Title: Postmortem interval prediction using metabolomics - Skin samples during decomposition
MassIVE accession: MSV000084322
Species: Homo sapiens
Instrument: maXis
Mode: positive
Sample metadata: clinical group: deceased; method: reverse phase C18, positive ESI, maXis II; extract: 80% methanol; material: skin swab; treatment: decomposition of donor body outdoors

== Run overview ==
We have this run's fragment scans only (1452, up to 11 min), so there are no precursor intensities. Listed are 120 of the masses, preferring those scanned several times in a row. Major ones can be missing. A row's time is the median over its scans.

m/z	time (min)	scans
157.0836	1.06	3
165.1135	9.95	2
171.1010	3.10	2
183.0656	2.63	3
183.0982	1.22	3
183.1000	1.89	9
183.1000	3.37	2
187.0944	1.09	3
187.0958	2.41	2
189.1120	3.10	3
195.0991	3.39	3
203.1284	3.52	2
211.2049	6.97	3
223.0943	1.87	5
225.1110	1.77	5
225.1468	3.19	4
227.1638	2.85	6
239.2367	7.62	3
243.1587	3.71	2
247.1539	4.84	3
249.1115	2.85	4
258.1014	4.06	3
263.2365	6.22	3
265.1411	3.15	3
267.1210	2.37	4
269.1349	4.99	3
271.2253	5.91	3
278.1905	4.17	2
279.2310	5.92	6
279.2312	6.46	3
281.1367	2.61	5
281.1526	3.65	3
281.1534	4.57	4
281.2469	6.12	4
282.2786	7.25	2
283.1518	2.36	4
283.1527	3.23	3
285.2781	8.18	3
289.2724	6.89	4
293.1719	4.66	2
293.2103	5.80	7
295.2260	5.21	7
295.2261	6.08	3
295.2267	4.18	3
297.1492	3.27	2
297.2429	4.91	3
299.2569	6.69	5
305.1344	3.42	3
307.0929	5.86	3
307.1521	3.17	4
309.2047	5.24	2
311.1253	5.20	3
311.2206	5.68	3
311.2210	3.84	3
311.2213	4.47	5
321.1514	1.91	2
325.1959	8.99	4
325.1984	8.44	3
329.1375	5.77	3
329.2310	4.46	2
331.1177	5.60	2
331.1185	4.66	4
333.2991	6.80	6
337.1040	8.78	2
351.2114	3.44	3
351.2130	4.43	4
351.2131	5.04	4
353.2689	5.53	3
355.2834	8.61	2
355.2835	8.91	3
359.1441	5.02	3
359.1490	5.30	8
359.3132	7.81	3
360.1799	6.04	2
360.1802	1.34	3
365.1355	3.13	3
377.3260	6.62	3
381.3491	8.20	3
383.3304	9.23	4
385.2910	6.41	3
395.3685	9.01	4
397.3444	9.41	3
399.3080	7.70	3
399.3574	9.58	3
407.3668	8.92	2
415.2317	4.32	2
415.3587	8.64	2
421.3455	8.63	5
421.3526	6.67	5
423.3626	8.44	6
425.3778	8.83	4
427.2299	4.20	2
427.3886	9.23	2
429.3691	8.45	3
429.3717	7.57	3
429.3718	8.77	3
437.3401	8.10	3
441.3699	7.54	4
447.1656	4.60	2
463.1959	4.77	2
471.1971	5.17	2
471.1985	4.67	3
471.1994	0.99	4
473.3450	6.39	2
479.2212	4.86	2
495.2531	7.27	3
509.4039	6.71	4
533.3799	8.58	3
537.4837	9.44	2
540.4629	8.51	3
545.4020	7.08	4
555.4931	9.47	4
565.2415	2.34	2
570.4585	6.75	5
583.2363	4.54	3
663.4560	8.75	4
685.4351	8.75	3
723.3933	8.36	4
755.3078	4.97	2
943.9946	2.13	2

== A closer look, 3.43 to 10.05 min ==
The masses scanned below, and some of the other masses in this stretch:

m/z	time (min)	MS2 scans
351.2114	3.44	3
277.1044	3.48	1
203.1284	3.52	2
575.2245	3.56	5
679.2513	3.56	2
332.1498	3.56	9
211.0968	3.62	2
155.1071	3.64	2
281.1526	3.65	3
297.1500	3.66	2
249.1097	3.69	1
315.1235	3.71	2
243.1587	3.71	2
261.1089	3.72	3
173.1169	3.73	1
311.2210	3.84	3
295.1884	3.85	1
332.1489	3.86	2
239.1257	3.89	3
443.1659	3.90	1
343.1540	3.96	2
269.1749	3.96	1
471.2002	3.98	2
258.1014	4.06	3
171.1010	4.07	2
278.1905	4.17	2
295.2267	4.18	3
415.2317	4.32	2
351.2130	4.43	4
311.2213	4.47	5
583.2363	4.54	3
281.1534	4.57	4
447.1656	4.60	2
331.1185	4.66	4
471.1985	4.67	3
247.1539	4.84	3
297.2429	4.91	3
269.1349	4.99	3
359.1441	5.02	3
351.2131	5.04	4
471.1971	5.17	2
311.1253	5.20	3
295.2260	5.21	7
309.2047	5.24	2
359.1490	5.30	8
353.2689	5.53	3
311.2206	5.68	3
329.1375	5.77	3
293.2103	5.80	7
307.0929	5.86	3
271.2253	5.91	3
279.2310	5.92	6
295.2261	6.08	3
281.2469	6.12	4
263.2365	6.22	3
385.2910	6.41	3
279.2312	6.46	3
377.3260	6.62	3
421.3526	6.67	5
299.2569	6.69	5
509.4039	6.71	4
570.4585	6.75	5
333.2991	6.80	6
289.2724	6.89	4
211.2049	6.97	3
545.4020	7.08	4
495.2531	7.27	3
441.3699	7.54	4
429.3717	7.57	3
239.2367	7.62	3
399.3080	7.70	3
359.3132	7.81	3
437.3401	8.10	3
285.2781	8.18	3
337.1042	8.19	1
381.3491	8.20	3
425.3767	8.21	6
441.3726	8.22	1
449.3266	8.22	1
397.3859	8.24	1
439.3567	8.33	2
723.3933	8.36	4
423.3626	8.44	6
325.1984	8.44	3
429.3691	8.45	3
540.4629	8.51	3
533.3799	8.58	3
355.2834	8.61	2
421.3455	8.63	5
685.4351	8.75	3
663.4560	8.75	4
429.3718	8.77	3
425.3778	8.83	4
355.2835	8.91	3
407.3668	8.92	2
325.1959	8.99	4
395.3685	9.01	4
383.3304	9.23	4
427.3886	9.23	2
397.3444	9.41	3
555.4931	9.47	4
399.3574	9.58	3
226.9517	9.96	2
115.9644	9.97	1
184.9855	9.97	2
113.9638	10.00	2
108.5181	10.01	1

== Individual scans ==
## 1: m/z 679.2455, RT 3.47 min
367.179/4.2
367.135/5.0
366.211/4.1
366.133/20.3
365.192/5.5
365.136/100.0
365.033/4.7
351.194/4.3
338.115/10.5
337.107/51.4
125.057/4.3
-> Tentative composition C35H35N8O5S+. This scan alone may not settle the call. Estimated probability 0.66.
Possible structures for C35H34N8O5S [M+H]+ (probability):
  [C-]#[N+]C(=Cc1cc2c(s1)-c1ccc(N(C)CCOC(=O)NCc3ccc(COc4nc(N)nc5nc[nH]c45)cc3)cc1C2(C)C)C(=O)OC (0.18)
  COC(=O)C(C#N)=Cc1cc2c(s1)-c1ccc(N(C)CCOC(=O)NCc3ccc(COc4nc(N)nc5nc[nH]c45)cc3)cc1C2(C)C (0.10)
  none of these (0.72)

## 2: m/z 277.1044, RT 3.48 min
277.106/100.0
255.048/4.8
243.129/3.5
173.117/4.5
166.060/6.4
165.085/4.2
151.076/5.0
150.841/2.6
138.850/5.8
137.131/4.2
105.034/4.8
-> Tentative composition C13H18NaO5+. Another ion of the same compound would help confirm this.

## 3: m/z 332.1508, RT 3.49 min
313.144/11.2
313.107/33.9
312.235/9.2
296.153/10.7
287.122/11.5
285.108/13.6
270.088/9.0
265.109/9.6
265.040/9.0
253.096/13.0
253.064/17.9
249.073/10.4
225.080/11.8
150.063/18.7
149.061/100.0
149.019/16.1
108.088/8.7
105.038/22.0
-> The ion is C18H22NO5+. This scan alone may not settle the call.

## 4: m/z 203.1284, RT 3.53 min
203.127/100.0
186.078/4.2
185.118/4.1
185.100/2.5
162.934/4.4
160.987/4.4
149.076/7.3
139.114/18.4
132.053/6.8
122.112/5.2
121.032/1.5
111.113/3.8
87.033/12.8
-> The ion is C10H19O4+. This scan alone may not settle the call.

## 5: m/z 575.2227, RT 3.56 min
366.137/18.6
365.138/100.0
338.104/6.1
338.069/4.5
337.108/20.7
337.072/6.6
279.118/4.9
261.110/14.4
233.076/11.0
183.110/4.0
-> C31H36NaO9+; most likely C31H36O9 as [M+Na]+. No structure assigned. This scan alone may not settle the call. Estimated probability 0.73.
Peak assignments:
  233.076 C11H14NaO4+

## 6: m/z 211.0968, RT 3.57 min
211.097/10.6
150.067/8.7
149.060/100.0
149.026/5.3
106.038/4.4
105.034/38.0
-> [M+H]+ of C11H14O4, probably 2-(2-Hydroxyethoxy)ethyl benzoate, O=C(OCCOCCO)c1ccccc1. This scan alone may not settle the call. Estimated probability 0.74.
Possible structures for C11H14O4 [M+H]+ (probability):
  2-(2-Hydroxyethoxy)ethyl benzoate, O=C(OCCOCCO)c1ccccc1 (0.74)
  none of these (0.26)
Peak assignments:
  211.097 C11H15O4+ precursor
  149.060 C9H9O2+ (*CCOC(=O)c1ccccc1)
  105.034 C7H5O+ benzoyl

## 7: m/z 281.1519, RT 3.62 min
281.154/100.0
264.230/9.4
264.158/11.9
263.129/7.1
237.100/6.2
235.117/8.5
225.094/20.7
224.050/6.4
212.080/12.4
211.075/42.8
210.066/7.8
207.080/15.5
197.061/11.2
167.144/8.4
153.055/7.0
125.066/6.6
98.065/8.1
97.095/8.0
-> Tentative composition C19H21O2+.

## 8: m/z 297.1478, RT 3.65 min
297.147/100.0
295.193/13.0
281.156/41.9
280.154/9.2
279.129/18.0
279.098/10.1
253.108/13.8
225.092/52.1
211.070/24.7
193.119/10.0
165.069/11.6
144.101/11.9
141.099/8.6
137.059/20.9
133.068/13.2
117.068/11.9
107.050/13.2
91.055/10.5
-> Tentative composition C19H21O3+.

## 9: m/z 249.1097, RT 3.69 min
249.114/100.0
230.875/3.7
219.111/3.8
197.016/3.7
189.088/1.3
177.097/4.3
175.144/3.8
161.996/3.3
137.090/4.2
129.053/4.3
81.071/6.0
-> Losses from the precursor: C2H4O2 to 189.088. Low-mass fragments fit 81.071 C6H9+.

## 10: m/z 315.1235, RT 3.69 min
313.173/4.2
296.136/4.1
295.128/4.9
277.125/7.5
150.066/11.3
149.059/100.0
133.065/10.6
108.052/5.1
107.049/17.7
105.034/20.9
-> [M+H]+ of C18H18O5; a weak lead is Diethylene glycol dibenzoate, O=C(OCCOCCOC(=O)c1ccccc1)c1ccccc1 or something close to it. This scan alone may not settle the call. Estimated probability 0.53.
Possible structures for C18H18O5 [M+H]+ (probability):
  Diethylene glycol dibenzoate, O=C(OCCOCCOC(=O)c1ccccc1)c1ccccc1 (0.31)
  none of these (0.69)
Peak assignments:
  149.059 C9H9O2+
  133.065 C9H9O+
  107.049 C7H7O+
  105.034 C7H5O+

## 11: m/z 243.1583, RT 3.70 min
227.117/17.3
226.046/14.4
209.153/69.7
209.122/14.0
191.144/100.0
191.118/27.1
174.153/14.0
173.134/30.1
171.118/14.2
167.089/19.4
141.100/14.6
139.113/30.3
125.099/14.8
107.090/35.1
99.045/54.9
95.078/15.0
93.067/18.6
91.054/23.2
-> Tentative composition C13H23O4+. This scan alone may not settle the call.

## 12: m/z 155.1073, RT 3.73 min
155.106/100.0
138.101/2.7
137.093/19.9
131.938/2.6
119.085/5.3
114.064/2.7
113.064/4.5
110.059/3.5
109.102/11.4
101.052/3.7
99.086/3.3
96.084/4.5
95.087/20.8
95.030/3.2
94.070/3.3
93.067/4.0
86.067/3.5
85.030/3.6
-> C9H15O2+; most likely C9H14O2 as [M+H]+. No structure assigned.

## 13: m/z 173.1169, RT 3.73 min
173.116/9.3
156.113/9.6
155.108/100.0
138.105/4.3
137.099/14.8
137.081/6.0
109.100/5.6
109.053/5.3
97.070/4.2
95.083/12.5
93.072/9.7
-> C9H17O3+; most likely C9H16O3 as [M+H]+. No structure assigned. This scan alone may not settle the call. Estimated probability 0.93.
Possible structures for C9H16O3 [M+H]+ (probability):
  Hexacyclonate, O=C(O)CC1(CO)CCCCC1 (0.22)
  6-(2-hydroxybutyl)oxan-2-one, CCC(O)CC1CCCC(=O)O1 (0.08)
  FA 9:1+1O, O=CCCCCCCCC(=O)O (0.07)
  8-oxo-nonanoic acid, CC(=O)CCCCCCC(=O)O (0.06)
  none of these (0.57)
Peak assignments:
  173.116 C9H17O3+ precursor
  155.108 C9H15O2+
  109.100 C8H13+
  93.072 C7H9+

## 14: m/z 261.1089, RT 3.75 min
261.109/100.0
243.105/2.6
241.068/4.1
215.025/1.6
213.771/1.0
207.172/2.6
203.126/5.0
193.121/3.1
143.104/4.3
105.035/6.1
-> Tentative composition C13H18NaO4+. Another ion of the same compound would help confirm this.

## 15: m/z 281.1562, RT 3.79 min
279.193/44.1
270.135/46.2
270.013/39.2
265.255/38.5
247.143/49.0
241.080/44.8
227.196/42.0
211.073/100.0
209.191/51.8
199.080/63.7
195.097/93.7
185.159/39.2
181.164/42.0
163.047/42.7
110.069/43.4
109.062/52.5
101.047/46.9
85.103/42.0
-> Tentative composition C19H21O2+. This scan alone may not settle the call. Some main peaks are unassigned, so the spectrum may be mixed.

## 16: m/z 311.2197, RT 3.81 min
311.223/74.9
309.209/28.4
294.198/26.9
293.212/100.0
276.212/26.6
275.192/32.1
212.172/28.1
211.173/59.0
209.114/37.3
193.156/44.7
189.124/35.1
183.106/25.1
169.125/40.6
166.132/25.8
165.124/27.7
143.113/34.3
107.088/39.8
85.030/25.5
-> Tentative composition C18H31O4+. This scan alone may not settle the call. Some main peaks are unassigned, so the spectrum may be mixed.

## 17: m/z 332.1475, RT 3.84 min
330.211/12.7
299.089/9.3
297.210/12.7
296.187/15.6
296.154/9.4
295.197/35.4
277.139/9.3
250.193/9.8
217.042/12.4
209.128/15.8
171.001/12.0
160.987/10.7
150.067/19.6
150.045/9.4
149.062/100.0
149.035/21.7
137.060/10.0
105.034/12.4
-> Tentative composition C18H22NO5+. This scan alone may not settle the call. Some main peaks are unassigned, so the spectrum may be mixed.

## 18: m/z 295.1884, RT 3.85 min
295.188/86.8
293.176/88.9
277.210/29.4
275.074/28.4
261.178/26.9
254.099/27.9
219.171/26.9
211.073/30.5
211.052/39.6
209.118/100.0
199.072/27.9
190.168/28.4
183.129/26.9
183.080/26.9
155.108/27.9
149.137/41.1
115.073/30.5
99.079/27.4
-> Tentative composition C17H27O4+. This scan alone may not settle the call. Some main peaks are unassigned, so the spectrum may be mixed.

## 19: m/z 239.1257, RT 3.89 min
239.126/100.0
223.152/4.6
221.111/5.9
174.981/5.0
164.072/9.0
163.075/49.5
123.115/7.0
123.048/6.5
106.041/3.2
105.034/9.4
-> C13H19O4+; most likely C13H18O4 as [M+H]+. No structure assigned. Estimated probability 0.92. Likely class: Benzene and substituted derivatives. This scan alone may not settle the call.
Peak assignments:
  239.126 C13H19O4+ precursor
  163.075 C10H11O2+
  105.034 C7H5O+

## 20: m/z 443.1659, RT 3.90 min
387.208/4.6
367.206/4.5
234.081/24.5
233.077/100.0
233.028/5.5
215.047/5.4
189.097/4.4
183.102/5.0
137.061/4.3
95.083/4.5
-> Tentative composition C22H28NaO8+. Estimated probability 0.60.
Peak assignments:
  233.077 C11H14NaO4+
  183.102 C10H15O3+
  137.061 C8H9O2+

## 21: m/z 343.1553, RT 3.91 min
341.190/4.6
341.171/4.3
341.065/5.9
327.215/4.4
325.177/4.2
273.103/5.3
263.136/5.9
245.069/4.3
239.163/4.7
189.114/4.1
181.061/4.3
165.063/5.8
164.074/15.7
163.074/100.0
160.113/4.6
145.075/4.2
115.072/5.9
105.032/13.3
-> [M+H]+ of C20H22O5; best candidate, uncertain: Di(propylene glycol) dibenzoate, CC(COCC(C)OC(=O)c1ccccc1)OC(=O)c1ccccc1. Estimated probability 0.60.
Possible structures for C20H22O5 [M+H]+ (probability):
  Di(propylene glycol) dibenzoate, CC(COCC(C)OC(=O)c1ccccc1)OC(=O)c1ccccc1 (0.60)
  2-(2-benzoyloxypropoxy)propyl benzoate, CC(COC(=O)c1ccccc1)OCC(C)OC(=O)c1ccccc1 (0.04)
  none of these (0.36)
Peak assignments:
  189.114 C9H17O4+
  163.074 C10H11O2+
  105.032 C7H5O+

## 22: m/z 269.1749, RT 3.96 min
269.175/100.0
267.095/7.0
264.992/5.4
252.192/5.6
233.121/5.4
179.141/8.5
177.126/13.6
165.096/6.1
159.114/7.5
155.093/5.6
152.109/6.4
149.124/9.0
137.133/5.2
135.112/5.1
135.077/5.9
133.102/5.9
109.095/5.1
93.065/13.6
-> Tentative composition C15H25O4+.

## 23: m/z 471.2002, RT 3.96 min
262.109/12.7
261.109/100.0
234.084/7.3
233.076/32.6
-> C24H32NaO8+; most likely C24H32O8 as [M+Na]+. No structure assigned. Estimated probability 0.80.
Peak assignments:
  261.109 C13H18NaO4+
  233.076 C11H14NaO4+

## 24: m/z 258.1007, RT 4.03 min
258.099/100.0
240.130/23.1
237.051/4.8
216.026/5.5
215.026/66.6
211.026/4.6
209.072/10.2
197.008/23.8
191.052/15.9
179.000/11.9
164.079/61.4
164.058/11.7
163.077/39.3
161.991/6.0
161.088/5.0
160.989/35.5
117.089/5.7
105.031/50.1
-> Reads as calcium adduct ion (CaC10H20NO4+). Estimated probability 0.52.

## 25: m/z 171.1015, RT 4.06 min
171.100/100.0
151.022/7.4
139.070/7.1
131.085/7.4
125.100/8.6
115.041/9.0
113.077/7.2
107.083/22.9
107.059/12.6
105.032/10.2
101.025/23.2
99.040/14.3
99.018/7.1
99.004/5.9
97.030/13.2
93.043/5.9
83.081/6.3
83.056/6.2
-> The ion is C9H15O3+. This scan alone may not settle the call.

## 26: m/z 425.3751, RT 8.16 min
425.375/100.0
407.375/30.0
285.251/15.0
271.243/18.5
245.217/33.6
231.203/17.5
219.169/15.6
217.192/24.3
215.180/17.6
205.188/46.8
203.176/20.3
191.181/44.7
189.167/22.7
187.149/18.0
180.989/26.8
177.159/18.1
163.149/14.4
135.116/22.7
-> Tentative composition C30H49O+. Some main peaks are unassigned, so the spectrum may be mixed.

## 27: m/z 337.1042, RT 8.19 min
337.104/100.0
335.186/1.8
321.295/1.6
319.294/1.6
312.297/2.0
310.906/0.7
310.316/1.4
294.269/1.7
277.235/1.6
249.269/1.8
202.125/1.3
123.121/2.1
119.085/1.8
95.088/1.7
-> The ion is C18H18NaO5+. Another ion of the same compound would help confirm this.

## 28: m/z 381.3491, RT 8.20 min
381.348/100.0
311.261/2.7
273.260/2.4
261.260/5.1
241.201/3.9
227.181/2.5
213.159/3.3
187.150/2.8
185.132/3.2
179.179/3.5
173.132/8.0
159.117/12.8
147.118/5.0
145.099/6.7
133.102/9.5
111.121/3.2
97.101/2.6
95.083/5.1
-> Tentative composition C28H45+. Estimated probability 0.61.
Possible structures for C28H44 [M+H]+ (probability):
  CC(C)C(C)C=CC(C)C1CCC2C3=CCC4CC=CCC4(C)C3CCC21C (0.18)
  C=C(CCC(C)C1CCC2C3CC=C4C=CCCC4(C)C3CCC12C)C(C)C (0.13)
  CC=C(C)C1CCC2C3CCC4CC5(CCC4(C)C3=CCC12C)CC5(C)CC (0.08)
  none of these (0.61)
Peak assignments:
  273.260 C20H33+
  261.260 C19H33+
  227.181 C17H23+
  187.150 C14H19+
  185.132 C14H17+
  179.179 C13H23+
  173.132 C13H17+
  159.117 C12H15+
  147.118 C11H15+
  133.102 C10H13+
  97.101 C7H13+

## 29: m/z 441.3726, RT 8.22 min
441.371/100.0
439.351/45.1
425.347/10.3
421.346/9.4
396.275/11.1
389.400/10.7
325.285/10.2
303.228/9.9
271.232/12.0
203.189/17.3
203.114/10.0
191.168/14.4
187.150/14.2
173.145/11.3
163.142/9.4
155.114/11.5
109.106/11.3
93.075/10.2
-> Tentative composition C30H49O2+. This scan alone may not settle the call. Some main peaks are unassigned, so the spectrum may be mixed.

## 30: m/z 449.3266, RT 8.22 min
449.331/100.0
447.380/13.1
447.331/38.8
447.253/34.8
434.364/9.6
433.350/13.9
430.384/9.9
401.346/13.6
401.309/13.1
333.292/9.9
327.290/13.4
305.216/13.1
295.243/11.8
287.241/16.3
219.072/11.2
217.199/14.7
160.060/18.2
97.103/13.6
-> Low-mass fragments fit 97.103 C7H13+.

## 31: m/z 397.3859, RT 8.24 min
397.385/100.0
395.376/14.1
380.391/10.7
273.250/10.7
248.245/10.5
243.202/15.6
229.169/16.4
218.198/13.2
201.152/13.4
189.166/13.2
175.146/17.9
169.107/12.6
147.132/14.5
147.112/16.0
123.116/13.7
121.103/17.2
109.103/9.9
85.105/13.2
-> Low-mass fragments fit 121.103 C9H13+, 109.103 C8H13+.

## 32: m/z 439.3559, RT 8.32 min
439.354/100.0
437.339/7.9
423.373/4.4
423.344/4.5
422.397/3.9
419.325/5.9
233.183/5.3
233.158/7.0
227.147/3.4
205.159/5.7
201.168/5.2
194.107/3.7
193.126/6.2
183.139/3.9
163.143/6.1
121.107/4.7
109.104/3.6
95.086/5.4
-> Tentative composition C30H47O2+.

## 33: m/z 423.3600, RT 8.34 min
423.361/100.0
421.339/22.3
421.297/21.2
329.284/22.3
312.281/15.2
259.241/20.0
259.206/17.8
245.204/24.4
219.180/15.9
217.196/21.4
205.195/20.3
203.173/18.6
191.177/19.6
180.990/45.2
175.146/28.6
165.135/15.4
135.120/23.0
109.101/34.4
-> Tentative composition C30H47O+. This scan alone may not settle the call. Some main peaks are unassigned, so the spectrum may be mixed.

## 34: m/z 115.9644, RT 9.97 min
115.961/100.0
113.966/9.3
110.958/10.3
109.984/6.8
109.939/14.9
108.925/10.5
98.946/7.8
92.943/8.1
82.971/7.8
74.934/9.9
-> Likely inorganic or metal-containing ion. This scan alone may not settle the call. Estimated probability 0.74.

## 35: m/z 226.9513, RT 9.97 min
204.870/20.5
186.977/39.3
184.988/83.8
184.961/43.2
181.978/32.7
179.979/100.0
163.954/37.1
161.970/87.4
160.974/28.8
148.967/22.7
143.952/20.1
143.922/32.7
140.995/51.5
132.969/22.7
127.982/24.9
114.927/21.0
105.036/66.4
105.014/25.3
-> Likely salt cluster ion. This scan alone may not settle the call. Estimated probability 0.78.

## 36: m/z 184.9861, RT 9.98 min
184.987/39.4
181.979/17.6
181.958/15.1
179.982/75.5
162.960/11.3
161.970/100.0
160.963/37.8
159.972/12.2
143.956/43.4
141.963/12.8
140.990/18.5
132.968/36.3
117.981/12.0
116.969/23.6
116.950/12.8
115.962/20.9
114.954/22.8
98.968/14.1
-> Likely inorganic or metal-containing ion. This scan alone may not settle the call. Estimated probability 0.78.

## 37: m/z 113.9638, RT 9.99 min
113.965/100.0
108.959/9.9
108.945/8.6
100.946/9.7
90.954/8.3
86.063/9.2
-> Reads as iron adduct ion (FeC2H4NO+). This scan alone may not settle the call. Estimated probability 0.93.

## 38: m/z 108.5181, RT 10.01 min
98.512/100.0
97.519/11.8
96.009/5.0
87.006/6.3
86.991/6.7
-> Likely inorganic or metal-containing ion. This scan alone may not settle the call. Estimated probability 0.78.

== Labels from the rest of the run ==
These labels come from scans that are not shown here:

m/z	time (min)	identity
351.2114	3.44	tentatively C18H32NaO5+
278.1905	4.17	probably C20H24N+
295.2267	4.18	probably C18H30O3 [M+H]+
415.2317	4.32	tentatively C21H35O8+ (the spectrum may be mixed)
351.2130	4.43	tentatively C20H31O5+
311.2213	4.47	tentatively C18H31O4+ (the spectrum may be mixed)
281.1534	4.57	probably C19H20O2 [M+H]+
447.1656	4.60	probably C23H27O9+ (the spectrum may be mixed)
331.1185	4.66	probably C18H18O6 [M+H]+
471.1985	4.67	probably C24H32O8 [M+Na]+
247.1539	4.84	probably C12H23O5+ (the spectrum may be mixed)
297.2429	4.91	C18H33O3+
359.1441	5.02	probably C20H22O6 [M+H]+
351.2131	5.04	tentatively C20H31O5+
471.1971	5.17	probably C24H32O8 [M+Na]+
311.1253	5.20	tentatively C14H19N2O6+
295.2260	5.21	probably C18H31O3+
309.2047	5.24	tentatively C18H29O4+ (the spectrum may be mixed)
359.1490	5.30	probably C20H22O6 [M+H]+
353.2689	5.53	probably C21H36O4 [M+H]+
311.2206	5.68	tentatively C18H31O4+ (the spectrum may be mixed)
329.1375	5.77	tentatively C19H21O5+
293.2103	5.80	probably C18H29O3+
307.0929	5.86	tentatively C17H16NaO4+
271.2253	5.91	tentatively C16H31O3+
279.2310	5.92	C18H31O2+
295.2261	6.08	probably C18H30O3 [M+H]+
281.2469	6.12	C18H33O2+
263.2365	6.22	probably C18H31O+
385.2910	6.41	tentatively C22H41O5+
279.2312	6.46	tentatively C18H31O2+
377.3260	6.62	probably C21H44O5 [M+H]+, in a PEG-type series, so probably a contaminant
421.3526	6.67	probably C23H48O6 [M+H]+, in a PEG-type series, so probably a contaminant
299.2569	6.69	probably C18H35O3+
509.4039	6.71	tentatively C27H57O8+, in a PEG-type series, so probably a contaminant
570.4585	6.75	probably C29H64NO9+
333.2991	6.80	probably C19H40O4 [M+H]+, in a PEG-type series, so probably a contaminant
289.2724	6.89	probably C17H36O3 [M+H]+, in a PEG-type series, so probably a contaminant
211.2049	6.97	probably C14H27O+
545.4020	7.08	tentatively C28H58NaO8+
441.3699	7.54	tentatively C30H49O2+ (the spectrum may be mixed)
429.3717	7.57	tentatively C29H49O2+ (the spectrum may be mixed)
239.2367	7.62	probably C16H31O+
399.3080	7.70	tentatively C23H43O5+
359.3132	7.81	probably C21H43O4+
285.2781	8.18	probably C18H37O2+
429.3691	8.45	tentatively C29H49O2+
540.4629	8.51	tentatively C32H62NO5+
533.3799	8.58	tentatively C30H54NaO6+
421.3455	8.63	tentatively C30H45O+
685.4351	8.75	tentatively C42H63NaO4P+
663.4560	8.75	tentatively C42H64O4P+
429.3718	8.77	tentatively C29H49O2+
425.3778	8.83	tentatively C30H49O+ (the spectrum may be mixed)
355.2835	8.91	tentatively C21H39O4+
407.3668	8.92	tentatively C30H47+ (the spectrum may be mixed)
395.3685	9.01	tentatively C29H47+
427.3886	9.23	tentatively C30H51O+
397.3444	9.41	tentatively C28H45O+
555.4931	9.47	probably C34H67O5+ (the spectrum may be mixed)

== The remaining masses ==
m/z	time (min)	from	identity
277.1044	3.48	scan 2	tentatively C13H18NaO5+
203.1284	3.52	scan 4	probably C10H19O4+
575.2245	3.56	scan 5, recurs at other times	probably C31H36O9 [M+Na]+ (perhaps background, or a peak's tail)
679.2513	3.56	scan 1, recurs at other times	tentatively C35H35N8O5S+ (perhaps background, or a peak's tail)
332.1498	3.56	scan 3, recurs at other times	probably C18H22NO5+ (perhaps background, or a peak's tail)
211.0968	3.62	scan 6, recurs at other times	likely 2-(2-Hydroxyethoxy)ethyl benzoate, C11H14O4 [M+H]+, usually a lab contaminant (perhaps background, or a peak's tail)
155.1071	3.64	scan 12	probably C9H14O2 [M+H]+
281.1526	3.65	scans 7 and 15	tentatively C19H21O2+
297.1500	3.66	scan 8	tentatively C19H21O3+
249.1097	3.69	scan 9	not assigned
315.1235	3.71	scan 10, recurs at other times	tentatively Diethylene glycol dibenzoate or an isomer, C18H18O5 [M+H]+, usually a lab contaminant (perhaps background, or a peak's tail)
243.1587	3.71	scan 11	tentatively C13H23O4+
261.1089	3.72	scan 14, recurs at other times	tentatively C13H18NaO4+ (perhaps background, or a peak's tail)
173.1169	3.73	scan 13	probably C9H16O3 [M+H]+
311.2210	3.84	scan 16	tentatively C18H31O4+ (the spectrum may be mixed)
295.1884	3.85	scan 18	tentatively C17H27O4+ (the spectrum may be mixed)
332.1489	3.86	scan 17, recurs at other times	tentatively C18H22NO5+ (the spectrum may be mixed) (perhaps background, or a peak's tail)
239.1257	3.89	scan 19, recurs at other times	probably C13H18O4 [M+H]+ (perhaps background, or a peak's tail)
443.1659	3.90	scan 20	tentatively C22H28NaO8+
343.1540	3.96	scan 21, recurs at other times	tentatively Di(propylene glycol) dibenzoate, C20H22O5 [M+H]+, usually a lab contaminant (perhaps background, or a peak's tail)
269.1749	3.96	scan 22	tentatively C15H25O4+
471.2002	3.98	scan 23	probably C24H32O8 [M+Na]+
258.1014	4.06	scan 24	probably a calcium adduct ion
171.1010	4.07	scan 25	probably C9H15O3+
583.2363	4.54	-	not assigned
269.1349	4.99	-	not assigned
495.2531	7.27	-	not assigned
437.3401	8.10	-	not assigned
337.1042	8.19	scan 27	probably C18H18NaO5+
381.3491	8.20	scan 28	tentatively C28H45+
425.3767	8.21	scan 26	tentatively C30H49O+ (the spectrum may be mixed)
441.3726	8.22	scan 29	tentatively C30H49O2+ (the spectrum may be mixed)
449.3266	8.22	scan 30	not assigned
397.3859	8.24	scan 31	not assigned
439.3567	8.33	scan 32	tentatively C30H47O2+
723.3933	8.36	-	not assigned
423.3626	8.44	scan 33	tentatively C30H47O+ (the spectrum may be mixed)
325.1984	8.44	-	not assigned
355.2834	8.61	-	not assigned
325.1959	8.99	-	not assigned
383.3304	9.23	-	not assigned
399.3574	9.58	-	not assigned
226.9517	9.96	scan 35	probably a salt cluster ion
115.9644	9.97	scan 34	probably an inorganic or metal-containing ion
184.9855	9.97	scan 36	probably an inorganic or metal-containing ion
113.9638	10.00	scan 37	probably an iron adduct ion
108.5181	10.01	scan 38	probably an inorganic or metal-containing ion